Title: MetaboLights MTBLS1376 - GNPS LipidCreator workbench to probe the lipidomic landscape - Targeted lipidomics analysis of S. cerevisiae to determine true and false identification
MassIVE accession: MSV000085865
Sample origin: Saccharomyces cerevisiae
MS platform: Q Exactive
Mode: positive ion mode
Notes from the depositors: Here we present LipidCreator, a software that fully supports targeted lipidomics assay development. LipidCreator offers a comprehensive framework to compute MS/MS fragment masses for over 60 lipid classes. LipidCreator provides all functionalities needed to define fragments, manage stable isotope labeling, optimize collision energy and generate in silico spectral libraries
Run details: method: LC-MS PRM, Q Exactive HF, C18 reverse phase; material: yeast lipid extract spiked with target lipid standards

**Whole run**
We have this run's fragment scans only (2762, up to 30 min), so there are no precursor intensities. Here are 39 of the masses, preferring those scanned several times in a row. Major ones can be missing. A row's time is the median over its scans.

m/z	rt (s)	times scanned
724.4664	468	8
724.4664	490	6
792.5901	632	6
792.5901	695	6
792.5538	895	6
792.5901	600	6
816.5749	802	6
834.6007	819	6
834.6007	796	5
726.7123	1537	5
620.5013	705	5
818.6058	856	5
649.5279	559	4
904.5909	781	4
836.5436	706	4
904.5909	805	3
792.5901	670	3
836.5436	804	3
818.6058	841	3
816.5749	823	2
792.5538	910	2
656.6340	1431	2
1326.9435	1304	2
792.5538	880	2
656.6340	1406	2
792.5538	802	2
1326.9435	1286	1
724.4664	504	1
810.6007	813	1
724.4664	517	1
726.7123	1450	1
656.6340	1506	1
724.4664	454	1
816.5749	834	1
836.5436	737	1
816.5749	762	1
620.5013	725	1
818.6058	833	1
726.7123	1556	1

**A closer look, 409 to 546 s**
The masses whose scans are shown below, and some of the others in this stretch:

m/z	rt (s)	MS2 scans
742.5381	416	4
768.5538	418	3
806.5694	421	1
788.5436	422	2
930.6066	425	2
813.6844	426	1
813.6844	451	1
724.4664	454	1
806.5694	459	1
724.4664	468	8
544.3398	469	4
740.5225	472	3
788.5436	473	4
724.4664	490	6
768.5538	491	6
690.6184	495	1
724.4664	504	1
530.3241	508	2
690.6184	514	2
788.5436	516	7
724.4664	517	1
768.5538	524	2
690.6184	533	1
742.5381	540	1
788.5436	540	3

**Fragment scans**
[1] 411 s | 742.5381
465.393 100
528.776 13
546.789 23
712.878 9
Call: Tentative composition C41H77NO8P+. A better scan would help confirm this. Confidence 0.73.
Annotated peaks:
  465.393 C29H53O4+

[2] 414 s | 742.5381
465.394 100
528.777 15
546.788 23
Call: Tentative composition C41H77NO8P+. A better scan would help confirm this. Confidence 0.73.
Annotated peaks:
  465.394 C29H53O4+

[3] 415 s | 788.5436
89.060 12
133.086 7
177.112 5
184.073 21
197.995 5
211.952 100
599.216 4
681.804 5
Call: Tentative composition C42H79NO10P+. Some main peaks are unassigned, so the spectrum may be mixed.

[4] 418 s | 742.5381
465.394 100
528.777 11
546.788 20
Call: Tentative composition C41H77NO8P+. A better scan would help confirm this. Confidence 0.73.
Annotated peaks:
  465.394 C29H53O4+

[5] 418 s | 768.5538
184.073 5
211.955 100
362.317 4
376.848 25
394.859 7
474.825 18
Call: Tentative composition C43H79NO8P+. Some main peaks are unassigned, so the spectrum may be mixed.

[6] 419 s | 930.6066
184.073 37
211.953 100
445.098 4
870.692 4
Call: Tentative composition C49H89NO13P+. Some main peaks are unassigned, so the spectrum may be mixed.

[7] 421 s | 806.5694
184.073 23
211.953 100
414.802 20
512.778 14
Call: Tentative composition C46H81NO8P+. Some main peaks are unassigned, so the spectrum may be mixed.

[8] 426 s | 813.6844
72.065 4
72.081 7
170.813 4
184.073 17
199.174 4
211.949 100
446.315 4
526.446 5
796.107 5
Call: Tentative composition C47H94N2O6P+. Some main peaks are unassigned, so the spectrum may be mixed.

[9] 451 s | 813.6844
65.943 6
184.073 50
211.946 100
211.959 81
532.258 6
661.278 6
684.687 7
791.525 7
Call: Tentative composition C47H94N2O6P+. A better scan would help confirm this. Some main peaks are unassigned, so the spectrum may be mixed.

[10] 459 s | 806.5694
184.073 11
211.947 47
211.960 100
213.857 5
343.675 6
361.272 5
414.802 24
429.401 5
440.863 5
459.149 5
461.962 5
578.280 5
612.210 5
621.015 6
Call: Ion C46H81NO8P+, likely [M+H]+ of C46H80NO8P; structure open. Confidence 0.80. Likely class: Glycerophospholipids.
Annotated peaks:
  184.073 C5H15NO4P+

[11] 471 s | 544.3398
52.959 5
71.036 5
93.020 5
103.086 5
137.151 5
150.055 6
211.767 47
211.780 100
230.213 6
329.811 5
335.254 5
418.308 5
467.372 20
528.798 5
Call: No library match. No formula scored well. Fragments with one fitting formula: 150.055 C8H8NO2+, 103.086 C4H11N2O+.

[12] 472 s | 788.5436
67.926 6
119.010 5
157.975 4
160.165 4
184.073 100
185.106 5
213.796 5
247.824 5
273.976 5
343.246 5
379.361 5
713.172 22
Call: Ion C42H79NO10P+, likely [M+H]+ of C42H78NO10P; structure open. Confidence 0.74. Likely class: Glycerophospholipids.
Annotated peaks:
  184.073 C5H15NO4P+

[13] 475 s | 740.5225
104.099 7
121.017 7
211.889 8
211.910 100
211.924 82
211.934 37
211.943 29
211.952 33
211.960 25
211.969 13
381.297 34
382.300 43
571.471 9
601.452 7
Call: Tentative composition C41H75NO8P+. Some main peaks are unassigned, so the spectrum may be mixed.

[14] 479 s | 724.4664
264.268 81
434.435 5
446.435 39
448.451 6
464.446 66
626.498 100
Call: Probably SHexCer 30:1;O2, C36H69NO11S, as [M+H]+. Confidence 0.76.
Annotated peaks:
  626.498 C36H68NO7+ (H2O4S lost)
  464.446 C30H58NO2+
  448.451 C30H58NO+
  446.435 C30H56NO+
  434.435 C29H56NO+
  264.268 C18H34N+

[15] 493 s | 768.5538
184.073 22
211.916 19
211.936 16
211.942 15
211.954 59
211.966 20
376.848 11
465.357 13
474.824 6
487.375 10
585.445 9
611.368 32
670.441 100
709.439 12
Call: Tentative composition C43H79NO8P+. A better scan would help confirm this.

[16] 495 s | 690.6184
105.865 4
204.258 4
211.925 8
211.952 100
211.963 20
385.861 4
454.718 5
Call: Likely inorganic or metal-containing ion. Confidence 0.80.

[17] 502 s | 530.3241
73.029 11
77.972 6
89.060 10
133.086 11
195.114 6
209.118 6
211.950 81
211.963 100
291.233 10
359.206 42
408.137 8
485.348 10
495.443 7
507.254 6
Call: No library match. No formula scored well. Fragments with one fitting formula: 133.086 C6H13O3+, 89.060 C4H9O2+.

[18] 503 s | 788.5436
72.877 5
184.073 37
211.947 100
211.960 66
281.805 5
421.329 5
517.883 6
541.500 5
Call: Tentative composition C42H79NO10P+. Confidence 0.51.
Annotated peaks:
  541.500 C37H65O2+
  184.073 C5H15NO4P+

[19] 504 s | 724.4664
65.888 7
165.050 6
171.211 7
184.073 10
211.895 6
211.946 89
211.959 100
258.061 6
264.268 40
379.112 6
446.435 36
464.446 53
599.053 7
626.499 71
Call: Tentative composition C36H70NO11S+. A better scan would help confirm this. Confidence 0.73.
Annotated peaks:
  626.499 C36H68NO7+ (H2O4S lost)
  464.446 C30H58NO2+
  446.435 C30H56NO+
  264.268 C18H34N+
  258.061 C10H12NO7+
  171.211 C12H27+

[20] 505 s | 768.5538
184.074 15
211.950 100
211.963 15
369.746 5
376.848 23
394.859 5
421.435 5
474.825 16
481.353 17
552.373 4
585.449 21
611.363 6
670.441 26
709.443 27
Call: Tentative composition C43H79NO8P+. Some main peaks are unassigned, so the spectrum may be mixed.

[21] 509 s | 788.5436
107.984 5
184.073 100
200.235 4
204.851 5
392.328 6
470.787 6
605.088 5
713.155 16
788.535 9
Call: Ion C42H79NO10P+, likely [M+H]+ of C42H78NO10P; structure open. Confidence 0.83.
Annotated peaks:
  788.535 C42H79NO10P+ (precursor)
  392.328 C21H47NO3P+
  184.073 C5H15NO4P+
  107.984 CH3NO3P+

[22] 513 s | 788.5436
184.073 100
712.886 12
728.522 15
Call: Ion C42H79NO10P+, likely [M+H]+ of C42H78NO10P; structure open. Confidence 0.81. Likely class: Glycerophospholipids.
Annotated peaks:
  728.522 C40H75NO8P+ (C2H4O2 lost)
  184.073 C5H15NO4P+

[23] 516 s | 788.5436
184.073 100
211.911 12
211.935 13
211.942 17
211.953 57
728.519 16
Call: Ion C42H79NO10P+, likely [M+H]+ of C42H78NO10P; structure open. Confidence 0.75. Likely class: Glycerophospholipids.
Annotated peaks:
  184.073 C5H15NO4P+

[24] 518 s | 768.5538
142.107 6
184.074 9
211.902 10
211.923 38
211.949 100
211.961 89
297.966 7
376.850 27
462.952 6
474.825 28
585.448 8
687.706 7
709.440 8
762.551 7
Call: Tentative composition C43H79NO8P+. Some main peaks are unassigned, so the spectrum may be mixed.

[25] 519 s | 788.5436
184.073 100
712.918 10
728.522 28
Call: Ion C42H79NO10P+, likely [M+H]+ of C42H78NO10P; structure open. Confidence 0.75. Likely class: Glycerophospholipids. A better scan would help confirm this.
Annotated peaks:
  728.522 C40H75NO8P+ (C2H4O2 lost)
  184.073 C5H15NO4P+

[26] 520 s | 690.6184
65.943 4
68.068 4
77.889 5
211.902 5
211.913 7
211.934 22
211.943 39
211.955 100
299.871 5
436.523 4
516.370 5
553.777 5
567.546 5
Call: Likely inorganic or metal-containing ion. Confidence 0.80.

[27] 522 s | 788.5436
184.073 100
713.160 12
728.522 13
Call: Ion C42H79NO10P+, likely [M+H]+ of C42H78NO10P; structure open. Confidence 0.81.
Annotated peaks:
  728.522 C40H75NO8P+ (C2H4O2 lost)
  184.073 C5H15NO4P+

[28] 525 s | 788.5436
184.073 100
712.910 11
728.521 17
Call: Ion C42H79NO10P+, likely [M+H]+ of C42H78NO10P; structure open. A better scan would help confirm this. Confidence 0.75.
Annotated peaks:
  184.073 C5H15NO4P+

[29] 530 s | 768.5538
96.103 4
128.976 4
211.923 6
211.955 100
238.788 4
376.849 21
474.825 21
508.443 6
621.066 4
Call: Tentative composition C43H79NO8P+. Some main peaks are unassigned, so the spectrum may be mixed.

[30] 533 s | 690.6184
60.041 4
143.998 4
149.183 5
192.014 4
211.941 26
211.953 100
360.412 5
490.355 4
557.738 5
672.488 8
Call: Likely inorganic or metal-containing ion. A better scan would help confirm this. Confidence 0.78.

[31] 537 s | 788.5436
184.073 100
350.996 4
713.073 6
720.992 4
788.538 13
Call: Ion C42H79NO10P+, likely [M+H]+ of C42H78NO10P; structure open. Confidence 0.74.
Annotated peaks:
  788.538 C42H79NO10P+ (precursor)
  184.073 C5H15NO4P+

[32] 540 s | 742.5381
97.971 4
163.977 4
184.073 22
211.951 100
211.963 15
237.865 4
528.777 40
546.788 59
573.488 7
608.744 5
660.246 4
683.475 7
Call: Tentative composition C41H77NO8P+. A better scan would help confirm this. Some main peaks are unassigned, so the spectrum may be mixed.

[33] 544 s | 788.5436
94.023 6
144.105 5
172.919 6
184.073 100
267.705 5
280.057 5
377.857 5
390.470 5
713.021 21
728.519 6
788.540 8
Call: Ion C42H79NO10P+, likely [M+H]+ of C42H78NO10P; structure open. Confidence 0.89. Likely class: Glycerophospholipids.
Annotated peaks:
  788.540 C42H79NO10P+ (precursor)
  280.057 C9H15NO7P+
  184.073 C5H15NO4P+

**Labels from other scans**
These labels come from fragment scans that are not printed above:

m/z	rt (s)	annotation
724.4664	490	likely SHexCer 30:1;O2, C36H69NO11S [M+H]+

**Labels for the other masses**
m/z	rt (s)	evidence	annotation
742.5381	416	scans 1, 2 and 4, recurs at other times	tentatively C41H77NO8P+ (perhaps background, or a peak's tail)
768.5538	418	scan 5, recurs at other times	tentatively C43H79NO8P+ (the spectrum may be mixed) (perhaps background, or a peak's tail)
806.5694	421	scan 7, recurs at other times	tentatively C46H81NO8P+ (the spectrum may be mixed) (perhaps background, or a peak's tail)
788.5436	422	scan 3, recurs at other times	tentatively C42H79NO10P+ (the spectrum may be mixed) (perhaps background, or a peak's tail)
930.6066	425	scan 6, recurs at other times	tentatively C49H89NO13P+ (the spectrum may be mixed) (perhaps background, or a peak's tail)
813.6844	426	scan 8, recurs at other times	tentatively C47H94N2O6P+ (the spectrum may be mixed) (perhaps background, or a peak's tail)
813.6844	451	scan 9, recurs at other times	tentatively C47H94N2O6P+ (the spectrum may be mixed) (perhaps background, or a peak's tail)
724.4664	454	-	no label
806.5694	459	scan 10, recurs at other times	probably C46H80NO8P [M+H]+ (perhaps background, or a peak's tail)
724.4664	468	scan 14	likely SHexCer 30:1;O2, C36H69NO11S [M+H]+
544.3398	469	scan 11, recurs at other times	no label (perhaps background, or a peak's tail)
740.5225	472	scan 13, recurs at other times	tentatively C41H75NO8P+ (the spectrum may be mixed) (perhaps background, or a peak's tail)
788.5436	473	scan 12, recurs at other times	probably C42H78NO10P [M+H]+ (perhaps background, or a peak's tail)
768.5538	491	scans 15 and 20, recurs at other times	tentatively C43H79NO8P+ (perhaps background, or a peak's tail)
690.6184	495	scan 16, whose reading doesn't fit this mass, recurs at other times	no label (perhaps background, or a peak's tail)
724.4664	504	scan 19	tentatively C36H70NO11S+
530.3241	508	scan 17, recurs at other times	no label (perhaps background, or a peak's tail)
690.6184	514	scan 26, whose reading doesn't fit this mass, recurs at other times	no label (perhaps background, or a peak's tail)
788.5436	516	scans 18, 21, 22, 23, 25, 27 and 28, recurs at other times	probably C42H78NO10P [M+H]+ (perhaps background, or a peak's tail)
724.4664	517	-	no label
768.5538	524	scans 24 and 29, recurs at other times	tentatively C43H79NO8P+ (the spectrum may be mixed) (perhaps background, or a peak's tail)
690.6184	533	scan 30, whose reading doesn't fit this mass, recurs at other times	no label (perhaps background, or a peak's tail)
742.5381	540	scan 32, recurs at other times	tentatively C41H77NO8P+ (the spectrum may be mixed) (perhaps background, or a peak's tail)
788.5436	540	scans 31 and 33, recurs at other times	probably C42H78NO10P [M+H]+ (perhaps background, or a peak's tail)